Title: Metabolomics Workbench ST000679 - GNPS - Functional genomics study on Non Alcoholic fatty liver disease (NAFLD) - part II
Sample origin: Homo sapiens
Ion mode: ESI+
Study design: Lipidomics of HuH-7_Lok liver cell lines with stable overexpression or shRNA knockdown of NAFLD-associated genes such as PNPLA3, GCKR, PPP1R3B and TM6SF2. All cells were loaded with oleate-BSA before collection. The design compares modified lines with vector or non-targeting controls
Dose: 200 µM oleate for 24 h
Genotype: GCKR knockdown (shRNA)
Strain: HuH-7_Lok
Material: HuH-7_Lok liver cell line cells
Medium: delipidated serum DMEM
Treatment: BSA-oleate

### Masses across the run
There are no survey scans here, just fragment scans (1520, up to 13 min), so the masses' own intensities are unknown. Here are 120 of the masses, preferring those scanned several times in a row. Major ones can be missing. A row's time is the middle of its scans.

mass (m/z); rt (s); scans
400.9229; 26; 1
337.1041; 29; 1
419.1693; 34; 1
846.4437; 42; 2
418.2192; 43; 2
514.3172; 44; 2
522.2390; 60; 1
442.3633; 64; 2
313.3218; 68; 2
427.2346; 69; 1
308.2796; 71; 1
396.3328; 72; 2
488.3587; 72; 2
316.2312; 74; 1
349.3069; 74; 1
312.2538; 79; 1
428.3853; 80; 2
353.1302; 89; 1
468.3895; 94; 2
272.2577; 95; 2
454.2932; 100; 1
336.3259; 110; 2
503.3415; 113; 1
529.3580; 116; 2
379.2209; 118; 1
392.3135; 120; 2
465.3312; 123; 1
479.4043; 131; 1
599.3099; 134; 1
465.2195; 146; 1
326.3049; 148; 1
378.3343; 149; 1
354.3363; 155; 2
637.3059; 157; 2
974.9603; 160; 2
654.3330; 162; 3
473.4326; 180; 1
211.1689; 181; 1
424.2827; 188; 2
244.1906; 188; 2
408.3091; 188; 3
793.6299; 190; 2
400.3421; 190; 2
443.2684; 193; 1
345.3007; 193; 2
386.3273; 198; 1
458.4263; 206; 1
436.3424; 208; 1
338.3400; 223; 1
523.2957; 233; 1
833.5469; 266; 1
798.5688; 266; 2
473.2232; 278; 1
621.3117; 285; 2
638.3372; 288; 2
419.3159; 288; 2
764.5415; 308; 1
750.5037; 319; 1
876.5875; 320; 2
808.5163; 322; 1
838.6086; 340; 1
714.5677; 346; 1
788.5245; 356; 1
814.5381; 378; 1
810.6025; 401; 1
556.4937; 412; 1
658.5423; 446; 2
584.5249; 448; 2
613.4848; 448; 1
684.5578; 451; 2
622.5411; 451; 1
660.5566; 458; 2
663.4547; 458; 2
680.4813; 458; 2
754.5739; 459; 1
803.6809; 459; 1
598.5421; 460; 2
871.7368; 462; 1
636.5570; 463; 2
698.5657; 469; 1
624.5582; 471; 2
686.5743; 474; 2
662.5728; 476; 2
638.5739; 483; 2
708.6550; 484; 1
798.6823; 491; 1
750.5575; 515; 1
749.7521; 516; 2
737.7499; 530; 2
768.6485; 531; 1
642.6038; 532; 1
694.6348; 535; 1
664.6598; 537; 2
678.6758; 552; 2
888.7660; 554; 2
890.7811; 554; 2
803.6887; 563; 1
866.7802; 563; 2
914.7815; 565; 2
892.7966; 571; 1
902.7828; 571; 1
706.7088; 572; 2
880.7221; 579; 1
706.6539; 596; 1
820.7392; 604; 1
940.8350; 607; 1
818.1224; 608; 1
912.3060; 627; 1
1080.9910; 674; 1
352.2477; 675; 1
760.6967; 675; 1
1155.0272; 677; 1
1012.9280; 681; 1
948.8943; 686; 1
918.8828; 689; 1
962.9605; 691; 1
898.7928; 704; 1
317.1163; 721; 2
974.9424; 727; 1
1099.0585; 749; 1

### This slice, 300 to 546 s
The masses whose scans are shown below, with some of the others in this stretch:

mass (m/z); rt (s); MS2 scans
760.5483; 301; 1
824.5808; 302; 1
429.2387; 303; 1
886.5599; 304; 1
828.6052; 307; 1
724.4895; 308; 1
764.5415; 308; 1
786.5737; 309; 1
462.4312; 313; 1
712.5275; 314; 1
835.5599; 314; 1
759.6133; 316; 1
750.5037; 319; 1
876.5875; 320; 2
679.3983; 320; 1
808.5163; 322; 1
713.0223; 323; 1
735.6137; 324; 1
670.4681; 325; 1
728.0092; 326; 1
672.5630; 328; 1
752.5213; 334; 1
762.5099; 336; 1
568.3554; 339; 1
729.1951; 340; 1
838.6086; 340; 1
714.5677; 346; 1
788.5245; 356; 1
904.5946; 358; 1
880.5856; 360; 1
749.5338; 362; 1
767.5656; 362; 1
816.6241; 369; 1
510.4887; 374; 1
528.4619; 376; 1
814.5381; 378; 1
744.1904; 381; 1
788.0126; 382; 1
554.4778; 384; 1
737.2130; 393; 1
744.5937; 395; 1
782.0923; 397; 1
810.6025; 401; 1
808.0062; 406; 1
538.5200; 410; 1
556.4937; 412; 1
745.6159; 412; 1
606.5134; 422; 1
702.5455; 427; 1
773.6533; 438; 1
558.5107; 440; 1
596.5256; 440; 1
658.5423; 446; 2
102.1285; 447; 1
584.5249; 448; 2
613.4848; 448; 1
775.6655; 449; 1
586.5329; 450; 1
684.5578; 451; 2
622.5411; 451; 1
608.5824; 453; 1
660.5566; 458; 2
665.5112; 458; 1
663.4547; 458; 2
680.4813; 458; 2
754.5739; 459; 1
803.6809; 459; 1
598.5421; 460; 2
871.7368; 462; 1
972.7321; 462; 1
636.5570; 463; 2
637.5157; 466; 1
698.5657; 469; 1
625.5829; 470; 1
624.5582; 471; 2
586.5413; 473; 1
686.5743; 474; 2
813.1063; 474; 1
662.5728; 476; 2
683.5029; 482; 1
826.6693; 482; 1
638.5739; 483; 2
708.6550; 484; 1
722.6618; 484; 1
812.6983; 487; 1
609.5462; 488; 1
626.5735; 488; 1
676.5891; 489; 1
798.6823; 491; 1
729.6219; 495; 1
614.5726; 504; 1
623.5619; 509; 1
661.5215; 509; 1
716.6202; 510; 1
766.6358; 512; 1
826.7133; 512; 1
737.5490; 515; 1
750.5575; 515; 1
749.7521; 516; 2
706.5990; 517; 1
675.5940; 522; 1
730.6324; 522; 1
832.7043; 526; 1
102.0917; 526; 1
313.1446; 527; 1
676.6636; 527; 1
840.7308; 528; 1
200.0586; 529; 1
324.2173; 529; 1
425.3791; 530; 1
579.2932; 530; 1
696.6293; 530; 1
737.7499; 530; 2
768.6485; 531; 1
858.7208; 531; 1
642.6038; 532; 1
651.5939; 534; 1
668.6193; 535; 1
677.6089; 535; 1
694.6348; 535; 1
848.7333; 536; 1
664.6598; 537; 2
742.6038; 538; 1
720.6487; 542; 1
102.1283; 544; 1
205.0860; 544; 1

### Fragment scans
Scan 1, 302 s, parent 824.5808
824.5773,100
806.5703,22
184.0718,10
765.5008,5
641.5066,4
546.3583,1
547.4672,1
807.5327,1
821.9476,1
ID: A weak lead: PC 36:2;O, C44H84NO9P, [M+Na]+. Another ion of the same compound would help confirm this.
Annotated peaks:
- 765.5008: C41H75NaO9P+
- 806.5703: C44H82NNaO8P+
- 824.5773: precursor

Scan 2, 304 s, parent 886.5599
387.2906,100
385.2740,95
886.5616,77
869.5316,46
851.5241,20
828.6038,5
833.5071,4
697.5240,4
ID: Likely formula C50H77O10P ([M+NH4]+, ion C50H81NO10P+).
Annotated peaks:
- 385.2740: C25H37O3+
- 387.2906: C25H39O3+
- 851.5241: C50H76O9P+
- 869.5316: C50H78O10P+
- 886.5616: precursor

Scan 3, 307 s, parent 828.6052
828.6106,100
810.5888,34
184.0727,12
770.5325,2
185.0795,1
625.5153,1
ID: Tentative composition C46H85NO9P+. The selected precursor is its M+2 isotope peak.

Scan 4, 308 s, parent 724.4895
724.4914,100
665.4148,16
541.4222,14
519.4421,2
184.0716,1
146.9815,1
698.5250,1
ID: Likely formula C38H72NO8P ([M+Na]+, ion C38H72NNaO8P+).
Annotated peaks:
- 146.9815: C2H5NaO4P+
- 519.4421: C33H59O4+
- 665.4148: C35H63NaO8P+
- 724.4914: precursor

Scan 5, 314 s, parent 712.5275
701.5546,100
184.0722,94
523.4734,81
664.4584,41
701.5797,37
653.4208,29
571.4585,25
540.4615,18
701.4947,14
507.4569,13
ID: ether phosphatidylcholine; PC O-32:4; C40H74NO7P; [M+H]+.
Annotated peaks:
- 523.4734: C33H63O4+

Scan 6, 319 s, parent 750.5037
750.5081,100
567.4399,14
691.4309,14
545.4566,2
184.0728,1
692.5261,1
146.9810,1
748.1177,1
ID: Likely formula C40H74NO8P ([M+Na]+, ion C40H74NNaO8P+).
Annotated peaks:
- 146.9810: C2H5NaO4P+
- 691.4309: C37H65NaO8P+
- 750.5081: precursor

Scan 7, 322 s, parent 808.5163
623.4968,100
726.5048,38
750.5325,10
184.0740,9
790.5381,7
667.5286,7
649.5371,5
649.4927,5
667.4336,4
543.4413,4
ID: Likely formula C44H74NO10P ([M+H]+, ion C44H75NO10P+).
Annotated peaks:
- 184.0740: C5H15NO4P+
- 543.4413: C35H59O4+
- 667.4336: C37H64O8P+
- 667.5286: C43H71O5+
- 726.5048: C40H73NO8P+

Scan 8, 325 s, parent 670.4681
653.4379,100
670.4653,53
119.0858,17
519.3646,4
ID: Ion C38H65NNaO7+; neutral C38H65NO7, RDBE 7; structure open.
Annotated peaks:
- 119.0858: C9H11+
- 519.3646: C29H52NaO6+
- 653.4379: C38H62NaO7+
- 670.4653: precursor

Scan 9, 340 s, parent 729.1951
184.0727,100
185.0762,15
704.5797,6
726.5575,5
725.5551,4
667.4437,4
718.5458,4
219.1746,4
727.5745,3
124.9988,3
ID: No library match. Candidate ion formulas, none certain: C25H37N4O21+, score 0.09.

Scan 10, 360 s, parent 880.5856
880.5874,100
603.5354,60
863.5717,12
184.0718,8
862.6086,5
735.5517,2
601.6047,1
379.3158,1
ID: Tentative composition C45H85NO13P+. The selected precursor is its M+2 isotope peak.

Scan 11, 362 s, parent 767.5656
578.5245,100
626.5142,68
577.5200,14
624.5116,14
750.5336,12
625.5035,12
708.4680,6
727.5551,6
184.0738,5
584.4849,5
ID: Tentative composition C40H81NO10P+. The selected precursor is its M+1 isotope peak.

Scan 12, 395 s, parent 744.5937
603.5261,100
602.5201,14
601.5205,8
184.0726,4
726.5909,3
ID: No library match. Candidate ion formulas, none certain: C42H83NO7P+, score 0.40.

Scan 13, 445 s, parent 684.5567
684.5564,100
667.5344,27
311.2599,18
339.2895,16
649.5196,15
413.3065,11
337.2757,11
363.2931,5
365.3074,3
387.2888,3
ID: Tentative composition C43H74NO5+.
Annotated peaks:
- 311.2599: C22H33N+•
- 337.2757: C24H35N+•
- 339.2895: C21H39O3+
- 363.2931: C26H37N+•
- 365.3074: C26H39N+•
- 387.2888: C25H39O3+
- 413.3065: C27H41O3+
- 649.5196: C43H69O4+
- 684.5564: precursor

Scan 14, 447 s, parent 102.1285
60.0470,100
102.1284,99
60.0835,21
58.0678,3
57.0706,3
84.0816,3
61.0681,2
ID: Tentative composition C6H16N+.

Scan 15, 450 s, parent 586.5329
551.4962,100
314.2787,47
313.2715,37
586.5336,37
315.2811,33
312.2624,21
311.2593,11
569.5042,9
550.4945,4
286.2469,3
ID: Tentative composition C35H70NO5+. The selected precursor is its M+2 isotope peak.

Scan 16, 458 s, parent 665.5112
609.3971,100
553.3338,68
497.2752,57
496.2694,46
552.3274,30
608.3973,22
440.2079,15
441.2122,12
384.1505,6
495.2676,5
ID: Ion formula C41H70NaO5+; adduct and structure open. Another ion of the same compound would help confirm this.

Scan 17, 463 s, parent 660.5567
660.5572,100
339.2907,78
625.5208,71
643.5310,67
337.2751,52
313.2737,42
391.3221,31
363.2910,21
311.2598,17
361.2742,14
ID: DG 38:5, C41H70O5, [M+NH4]+; diacylglycerol by its class-specific fragments. Only the total of carbons and double bonds is known.
Annotated peaks:
- 311.2598: C19H35O3+
- 313.2737: C19H37O3+
- 337.2751: C21H37O3+
- 339.2907: C21H39O3+
- 361.2742: C23H37O3+
- 363.2910: C23H39O3+
- 391.3221: C25H43O3+
- 625.5208: C41H69O4+
- 643.5310: C41H71O5+
- 660.5572: precursor

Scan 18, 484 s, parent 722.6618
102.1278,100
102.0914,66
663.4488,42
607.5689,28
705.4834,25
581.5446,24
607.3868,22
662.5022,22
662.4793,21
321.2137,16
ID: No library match. Formula: undetermined. Small ions: 102.1278 C6H16N+, 102.0914 C5H12NO+.

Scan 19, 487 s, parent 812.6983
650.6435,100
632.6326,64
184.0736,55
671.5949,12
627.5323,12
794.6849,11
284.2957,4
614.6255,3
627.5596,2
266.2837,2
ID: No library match. Formula: undetermined. Losses from the precursor: H2O to 794.6849, C6H10O5 to 650.6435, C6H12O6 to 632.6326.

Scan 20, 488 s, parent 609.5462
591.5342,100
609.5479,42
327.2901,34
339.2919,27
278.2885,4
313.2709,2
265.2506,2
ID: Tentative composition C38H73O5+. A better scan would help confirm this.
Annotated peaks:
- 327.2901: C20H39O3+
- 591.5342: C38H71O4+
- 609.5479: precursor

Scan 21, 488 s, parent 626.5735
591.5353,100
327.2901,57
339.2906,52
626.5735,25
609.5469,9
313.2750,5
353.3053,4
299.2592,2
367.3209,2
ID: Fragments are those of a diacylglycerol. Mass fits DG 17:0_18:1, C38H72O5, as [M+NH4]+. Double-bond positions are not determined.
Annotated peaks:
- 313.2750: C19H37O3+
- 327.2901: C20H39O3+
- 339.2906: C21H39O3+
- 353.3053: C22H41O3+
- 591.5353: C38H71O4+
- 609.5469: C38H73O5+
- 626.5735: precursor

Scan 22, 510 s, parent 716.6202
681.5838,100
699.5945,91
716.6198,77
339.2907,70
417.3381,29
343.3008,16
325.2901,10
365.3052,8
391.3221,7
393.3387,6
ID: Lipid: DG 18:1_24:4 (C45H78O5, [M+NH4]+). Double-bond positions are not determined.
Annotated peaks:
- 325.2901: C24H37+
- 339.2907: C21H39O3+
- 343.3008: C24H39O+
- 365.3052: C23H41O3+
- 391.3221: C25H43O3+
- 417.3381: C27H45O3+
- 681.5838: C45H77O4+
- 699.5945: C45H79O5+
- 716.6198: precursor

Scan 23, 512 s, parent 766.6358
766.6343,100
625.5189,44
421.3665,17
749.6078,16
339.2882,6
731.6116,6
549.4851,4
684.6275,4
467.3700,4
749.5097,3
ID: Tentative composition C49H84NO5+.
Annotated peaks:
- 339.2882: C21H39O3+
- 421.3665: C27H49O3+
- 625.5189: C41H69O4+
- 684.6275: C45H82NO3+
- 749.6078: C49H81O5+
- 766.6343: precursor

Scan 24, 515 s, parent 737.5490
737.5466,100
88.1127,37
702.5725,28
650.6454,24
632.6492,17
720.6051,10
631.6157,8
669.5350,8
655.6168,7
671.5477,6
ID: Elutes with scan 22, and the two masses fit one molecule, C45H78O5, as [M+NH4]+ there and [M+K]+ here. The ion is then C45H78KO5+.

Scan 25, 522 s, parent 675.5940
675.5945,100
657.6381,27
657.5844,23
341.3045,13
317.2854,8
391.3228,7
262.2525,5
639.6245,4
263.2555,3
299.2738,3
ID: Ion formula C43H79O5+; adduct and structure open.
Annotated peaks:
- 299.2738: C22H35+
- 317.2854: C22H37O+
- 341.3045: C21H41O3+
- 391.3228: C25H43O3+
- 657.5844: C43H77O4+
- 675.5945: precursor

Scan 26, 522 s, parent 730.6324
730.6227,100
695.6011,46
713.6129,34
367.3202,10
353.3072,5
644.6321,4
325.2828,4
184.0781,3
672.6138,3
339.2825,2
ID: [M+NH4]+ of DG 43:5, C46H80O5 (rule-based lipid annotation). Only the total of carbons and double bonds is known.
Annotated peaks:
- 353.3072: C25H39N+•
- 367.3202: C23H43O3+
- 644.6321: C43H82NO2+
- 695.6011: C46H79O4+

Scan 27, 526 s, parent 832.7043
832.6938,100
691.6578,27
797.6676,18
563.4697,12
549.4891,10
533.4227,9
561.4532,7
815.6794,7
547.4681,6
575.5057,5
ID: Tentative composition C51H94NO7+.
Annotated peaks:
- 533.4227: C33H57O5+
- 549.4891: C35H65O4+
- 561.4532: C35H61O5+
- 563.4697: C35H63O5+
- 575.5057: C37H67O4+
- 691.6578: C45H87O4+
- 797.6676: C51H89O6+
- 815.6794: C51H91O7+
- 832.6938: precursor

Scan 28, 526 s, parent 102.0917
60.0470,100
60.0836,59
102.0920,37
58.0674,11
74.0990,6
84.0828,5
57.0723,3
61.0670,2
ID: Tentative composition C5H12NO+.

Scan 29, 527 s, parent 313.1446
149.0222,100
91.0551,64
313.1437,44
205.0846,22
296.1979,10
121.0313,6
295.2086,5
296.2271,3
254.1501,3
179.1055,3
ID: Ion formula C19H21O4+; adduct and structure open. A better scan would help confirm this.

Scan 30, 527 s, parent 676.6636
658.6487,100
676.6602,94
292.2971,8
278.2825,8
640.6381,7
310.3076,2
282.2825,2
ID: A weak lead: Cer 44:2;O2, C44H85NO3, [M+H]+.
Annotated peaks:
- 640.6381: C44H82NO+
- 658.6487: C44H84NO2+
- 676.6602: precursor

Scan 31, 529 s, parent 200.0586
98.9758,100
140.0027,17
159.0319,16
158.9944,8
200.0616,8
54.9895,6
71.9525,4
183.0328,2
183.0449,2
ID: Reads as calcium adduct ion (CaC7H14NO3+).

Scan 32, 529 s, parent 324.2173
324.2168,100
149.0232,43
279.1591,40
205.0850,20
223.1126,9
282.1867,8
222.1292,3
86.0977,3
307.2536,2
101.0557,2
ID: Ion formula C18H30NO4+; adduct and structure open. A better scan would help confirm this.
Annotated peaks:
- 149.0232: C8H5O3+
- 279.1591: C16H23O4+
- 324.2168: precursor

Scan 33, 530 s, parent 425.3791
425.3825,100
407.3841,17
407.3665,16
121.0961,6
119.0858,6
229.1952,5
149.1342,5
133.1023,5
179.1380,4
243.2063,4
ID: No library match. Formula: undetermined. Small ions: 119.0858 C9H11+.

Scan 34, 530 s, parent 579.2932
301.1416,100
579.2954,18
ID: Tentative composition C32H44NaO8+. A better scan would help confirm this.
Annotated peaks:
- 301.1416: C16H22NaO4+
- 579.2954: precursor

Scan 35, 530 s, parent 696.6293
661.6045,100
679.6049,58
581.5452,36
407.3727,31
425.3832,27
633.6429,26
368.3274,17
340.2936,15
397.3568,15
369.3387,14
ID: Ion formula C46H82NO3+; adduct and structure open. A better scan would help confirm this.

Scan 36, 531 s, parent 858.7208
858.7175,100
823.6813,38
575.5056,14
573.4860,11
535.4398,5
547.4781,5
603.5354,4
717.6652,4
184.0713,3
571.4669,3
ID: Tentative composition C53H96NO7+.
Annotated peaks:
- 573.4860: C37H65O4+
- 575.5056: C37H67O4+
- 603.5354: C39H71O4+
- 717.6652: C46H87NO4+•
- 823.6813: C53H91O6+
- 858.7175: precursor

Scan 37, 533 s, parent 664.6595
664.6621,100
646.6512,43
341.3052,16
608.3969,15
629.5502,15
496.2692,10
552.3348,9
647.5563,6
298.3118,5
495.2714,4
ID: A weak lead: Cer 43:1;O2, C43H85NO3, [M+H]+.
Annotated peaks:
- 298.3118: C19H40NO+
- 341.3052: C21H41O3+
- 646.6512: C43H84NO2+
- 664.6621: precursor

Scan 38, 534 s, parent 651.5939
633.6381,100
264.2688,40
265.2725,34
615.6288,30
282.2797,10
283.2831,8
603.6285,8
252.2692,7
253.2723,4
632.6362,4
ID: Ion formula C41H79O5+; adduct and structure open. Another ion of the same compound would help confirm this. Much of the strong signal is not assigned to this ion.

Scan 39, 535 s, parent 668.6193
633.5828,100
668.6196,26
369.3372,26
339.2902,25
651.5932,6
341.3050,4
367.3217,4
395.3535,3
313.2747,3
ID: Lipid: DG 18:1_20:0 (C41H78O5, [M+NH4]+). Chain lengths come from the fragments; sn-positions and double-bond positions are open.
Annotated peaks:
- 339.2902: C21H39O3+
- 369.3372: C23H45O3+
- 633.5828: C41H77O4+
- 651.5932: C41H79O5+
- 668.6196: precursor

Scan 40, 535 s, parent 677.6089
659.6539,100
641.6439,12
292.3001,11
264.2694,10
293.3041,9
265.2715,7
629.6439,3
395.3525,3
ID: Tentative composition C43H81O5+. Much of the strong signal is not assigned to this ion.

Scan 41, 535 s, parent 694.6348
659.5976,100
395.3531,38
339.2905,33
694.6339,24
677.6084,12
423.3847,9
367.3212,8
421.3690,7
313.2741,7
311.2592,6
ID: diacylglycerol; DG 18:1_22:1; C43H80O5; [M+NH4]+.
Annotated peaks:
- 311.2592: C19H35O3+
- 313.2741: C19H37O3+
- 339.2905: C21H39O3+
- 367.3212: C23H43O3+
- 395.3531: C25H47O3+
- 421.3690: C27H49O3+
- 423.3847: C27H51O3+
- 659.5976: C43H79O4+
- 677.6084: C43H81O5+
- 694.6339: precursor

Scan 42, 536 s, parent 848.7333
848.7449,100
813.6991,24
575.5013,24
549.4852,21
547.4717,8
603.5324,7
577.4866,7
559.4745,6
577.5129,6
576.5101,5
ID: Tentative composition C52H98NO7+.
Annotated peaks:
- 547.4717: C35H63O4+
- 559.4745: C36H63O4+
- 575.5013: C37H67O4+
- 576.5101: C37H68O4+•
- 603.5324: C39H71O4+
- 813.6991: C52H93O6+

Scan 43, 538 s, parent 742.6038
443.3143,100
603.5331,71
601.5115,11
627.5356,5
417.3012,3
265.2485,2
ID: Likely formula C46H76O6 ([M+NH4]+, ion C46H80NO6+).
Annotated peaks:
- 443.3143: C28H43O4+
- 603.5331: C39H71O4+
- 627.5356: C41H71O4+
Chance of each structure for C46H76O6 [M+NH4]+:
- 1,3-bis[[(Z)-octadec-9-enoyl]oxy]propan-2-yl benzoate, CCCCCCCCC=CCCCCCCCC(=O)OCC(COC(=O)CCCCCCCC=CCCCCCCCC)OC(=O)c1ccccc1: 14%
- CCCCCCCCC=CCCCCCCCC(=O)OCC(COC(=O)c1ccccc1)OC(=O)CCCCCCCC=CCCCCCCCC (in silico): 13%
- CCCCCCCCC=CCCCCCCCC(=O)OCC(COc1ccc(C=O)cc1)OC(=O)CCCCCCCC=CCCCCCCCC: 5%
- not listed: 68%

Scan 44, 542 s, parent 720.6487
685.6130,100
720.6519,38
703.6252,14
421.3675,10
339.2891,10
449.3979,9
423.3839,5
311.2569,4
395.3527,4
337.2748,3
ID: Tentative composition C45H86NO5+.
Annotated peaks:
- 311.2569: C19H35O3+
- 339.2891: C21H39O3+
- 395.3527: C25H47O3+
- 421.3675: C27H49O3+
- 423.3839: C27H51O3+
- 449.3979: C29H53O3+
- 685.6130: C45H81O4+
- 703.6252: C45H83O5+
- 720.6519: precursor

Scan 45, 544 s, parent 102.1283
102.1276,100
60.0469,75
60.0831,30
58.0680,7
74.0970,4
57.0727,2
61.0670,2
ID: Tentative composition C6H16N+.

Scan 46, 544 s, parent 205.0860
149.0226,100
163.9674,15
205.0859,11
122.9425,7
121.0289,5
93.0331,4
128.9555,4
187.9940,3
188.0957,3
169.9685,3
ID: [M+H-H2O]+ of C12H14O4; probably Monobutyl phthalate, CCCCOC(=O)c1ccccc1C(=O)O or a near isomer.
Annotated peaks:
- 93.0331: C6H5O+
- 121.0289: C7H5O2+
- 149.0226: C8H5O3+
- 205.0859: precursor
Chance of each structure for C12H14O4 [M+H-H2O]+:
- Monobutyl phthalate, CCCCOC(=O)c1ccccc1C(=O)O: 39%
- not listed: 61%

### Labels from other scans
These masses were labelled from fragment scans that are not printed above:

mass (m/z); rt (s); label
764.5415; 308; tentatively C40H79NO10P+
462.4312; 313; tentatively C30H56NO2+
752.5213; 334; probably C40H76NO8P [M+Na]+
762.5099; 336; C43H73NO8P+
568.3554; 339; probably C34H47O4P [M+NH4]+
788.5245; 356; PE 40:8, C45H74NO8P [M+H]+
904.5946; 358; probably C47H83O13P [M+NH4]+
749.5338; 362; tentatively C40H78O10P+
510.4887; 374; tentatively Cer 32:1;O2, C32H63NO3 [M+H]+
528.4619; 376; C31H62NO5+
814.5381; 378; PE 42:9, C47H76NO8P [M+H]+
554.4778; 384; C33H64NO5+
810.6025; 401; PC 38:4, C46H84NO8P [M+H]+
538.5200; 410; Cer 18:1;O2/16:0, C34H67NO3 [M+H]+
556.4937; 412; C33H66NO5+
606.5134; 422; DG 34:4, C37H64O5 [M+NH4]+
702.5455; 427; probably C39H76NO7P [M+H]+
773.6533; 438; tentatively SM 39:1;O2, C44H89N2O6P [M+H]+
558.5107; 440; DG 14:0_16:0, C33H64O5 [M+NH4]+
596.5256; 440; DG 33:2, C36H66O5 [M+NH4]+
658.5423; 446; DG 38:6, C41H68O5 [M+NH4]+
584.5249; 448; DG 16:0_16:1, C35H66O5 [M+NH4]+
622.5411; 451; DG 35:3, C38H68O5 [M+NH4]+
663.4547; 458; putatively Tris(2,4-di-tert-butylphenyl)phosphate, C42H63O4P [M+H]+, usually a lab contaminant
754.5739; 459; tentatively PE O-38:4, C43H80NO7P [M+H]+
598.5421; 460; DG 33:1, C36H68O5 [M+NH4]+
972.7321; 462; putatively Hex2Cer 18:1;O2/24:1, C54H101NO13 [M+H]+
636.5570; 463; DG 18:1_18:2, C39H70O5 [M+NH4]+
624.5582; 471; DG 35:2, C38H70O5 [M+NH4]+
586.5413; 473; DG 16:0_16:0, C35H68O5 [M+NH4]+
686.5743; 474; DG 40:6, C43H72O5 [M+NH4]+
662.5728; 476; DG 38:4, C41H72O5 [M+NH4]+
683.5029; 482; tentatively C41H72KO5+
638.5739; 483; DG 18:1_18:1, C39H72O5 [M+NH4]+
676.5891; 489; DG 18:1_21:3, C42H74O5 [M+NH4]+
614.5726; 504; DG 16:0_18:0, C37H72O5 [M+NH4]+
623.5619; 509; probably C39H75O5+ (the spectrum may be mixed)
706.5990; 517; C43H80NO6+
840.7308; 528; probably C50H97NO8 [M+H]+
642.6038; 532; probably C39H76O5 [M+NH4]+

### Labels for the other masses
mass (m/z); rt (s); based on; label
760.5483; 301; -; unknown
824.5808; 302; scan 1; tentatively PC 36:2;O, C44H84NO9P [M+Na]+
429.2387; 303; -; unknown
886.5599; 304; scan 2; probably C50H77O10P [M+NH4]+
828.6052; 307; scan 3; perhaps an isotope peak of C46H85NO9P+
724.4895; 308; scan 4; probably C38H72NO8P [M+Na]+
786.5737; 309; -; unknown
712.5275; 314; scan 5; PC O-32:4, C40H74NO7P [M+H]+
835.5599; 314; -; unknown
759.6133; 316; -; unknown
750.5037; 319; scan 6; probably C40H74NO8P [M+Na]+
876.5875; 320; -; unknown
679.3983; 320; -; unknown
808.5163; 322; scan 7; probably C44H74NO10P [M+H]+
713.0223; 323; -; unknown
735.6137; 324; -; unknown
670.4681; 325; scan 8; C38H65NNaO7+
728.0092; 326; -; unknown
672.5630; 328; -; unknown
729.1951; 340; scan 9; unknown
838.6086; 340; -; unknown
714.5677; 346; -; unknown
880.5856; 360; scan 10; perhaps an isotope peak of C45H85NO13P+
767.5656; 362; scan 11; perhaps an isotope peak of C40H81NO10P+
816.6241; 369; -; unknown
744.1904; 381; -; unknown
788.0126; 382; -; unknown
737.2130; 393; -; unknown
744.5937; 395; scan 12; unknown
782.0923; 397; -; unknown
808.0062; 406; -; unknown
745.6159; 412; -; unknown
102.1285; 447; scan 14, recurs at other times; tentatively C6H16N+ (perhaps background, or a peak's tail)
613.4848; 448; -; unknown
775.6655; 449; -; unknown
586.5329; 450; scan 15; perhaps an isotope peak of C35H70NO5+
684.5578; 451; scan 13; tentatively C43H74NO5+
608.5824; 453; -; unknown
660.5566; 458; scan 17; DG 38:5, C41H70O5 [M+NH4]+
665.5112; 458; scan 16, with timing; probably [M+Na]+ of the molecule that gives 660.5566 (DG 38:5)
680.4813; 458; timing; probably [M+NH4]+ of the molecule that gives 663.4547 (putatively Tris(2,4-di-tert-butylphenyl)phosphate), usually a lab contaminant
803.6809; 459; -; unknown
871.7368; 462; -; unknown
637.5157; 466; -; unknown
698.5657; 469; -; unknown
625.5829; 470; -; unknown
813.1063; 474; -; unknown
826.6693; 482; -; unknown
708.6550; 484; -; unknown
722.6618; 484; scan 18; unknown
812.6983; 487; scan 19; unknown
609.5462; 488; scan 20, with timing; probably [M+H]+ of the molecule that gives 626.5735 (DG 17:0_18:1)
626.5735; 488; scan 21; DG 17:0_18:1, C38H72O5 [M+NH4]+
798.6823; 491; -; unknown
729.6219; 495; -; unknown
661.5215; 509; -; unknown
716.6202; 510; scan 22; DG 18:1_24:4, C45H78O5 [M+NH4]+
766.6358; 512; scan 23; tentatively C49H84NO5+
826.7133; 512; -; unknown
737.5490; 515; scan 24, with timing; probably [M+K]+ of the molecule that gives 716.6202 (DG 18:1_24:4)
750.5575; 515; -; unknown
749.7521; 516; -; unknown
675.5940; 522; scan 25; C43H79O5+
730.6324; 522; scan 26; DG 43:5, C46H80O5 [M+NH4]+
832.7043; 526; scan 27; tentatively C51H94NO7+
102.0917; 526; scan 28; tentatively C5H12NO+
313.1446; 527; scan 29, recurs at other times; probably C19H21O4+ (perhaps background, or a peak's tail)
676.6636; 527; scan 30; tentatively Cer 44:2;O2, C44H85NO3 [M+H]+
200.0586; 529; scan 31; probably a calcium adduct ion
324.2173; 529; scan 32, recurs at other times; probably C18H30NO4+ (perhaps background, or a peak's tail)
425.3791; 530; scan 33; unknown
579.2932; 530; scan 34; tentatively C32H44NaO8+
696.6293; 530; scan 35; probably C46H82NO3+
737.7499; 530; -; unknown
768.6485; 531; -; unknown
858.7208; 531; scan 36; tentatively C53H96NO7+
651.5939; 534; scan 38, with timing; probably [M+H]+ of the molecule that gives 668.6193 (DG 18:1_20:0)
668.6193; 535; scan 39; DG 18:1_20:0, C41H78O5 [M+NH4]+
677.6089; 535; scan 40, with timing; probably [M+H]+ of the molecule that gives 694.6348 (DG 18:1_22:1)
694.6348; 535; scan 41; DG 18:1_22:1, C43H80O5 [M+NH4]+
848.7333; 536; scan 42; tentatively C52H98NO7+
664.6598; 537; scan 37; tentatively Cer 43:1;O2, C43H85NO3 [M+H]+
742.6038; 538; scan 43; probably C46H76O6 [M+NH4]+
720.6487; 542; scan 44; tentatively C45H86NO5+
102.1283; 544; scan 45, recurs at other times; tentatively C6H16N+ (perhaps background, or a peak's tail)
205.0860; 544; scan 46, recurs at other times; likely Monobutyl phthalate or an isomer, C12H14O4 [M+H-H2O]+, usually a lab contaminant (perhaps background, or a peak's tail)

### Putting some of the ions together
- At 458 s, 2 masses probably come from one molecule, DG 38:5 (C41H70O5): 660.5566 [M+NH4]+ and 665.5112 [M+Na]+.
- At 458 s, 2 masses probably come from one molecule, putatively Tris(2,4-di-tert-butylphenyl)phosphate (C42H63O4P), usually a lab contaminant: 663.4547 [M+H]+ and 680.4813 [M+NH4]+.
- At 488 s, 2 masses probably come from one molecule, DG 17:0_18:1 (C38H72O5): 626.5735 [M+NH4]+ and 609.5462 [M+H]+.
- At 510 s, 2 masses probably come from one molecule, DG 18:1_24:4 (C45H78O5): 716.6202 [M+NH4]+ and 737.5490 [M+K]+.
- At 535 s, 2 masses probably come from one molecule, DG 18:1_20:0 (C41H78O5): 668.6193 [M+NH4]+ and 651.5939 [M+H]+.
- At 535 s, 2 masses probably come from one molecule, DG 18:1_22:1 (C43H80O5): 694.6348 [M+NH4]+ and 677.6089 [M+H]+.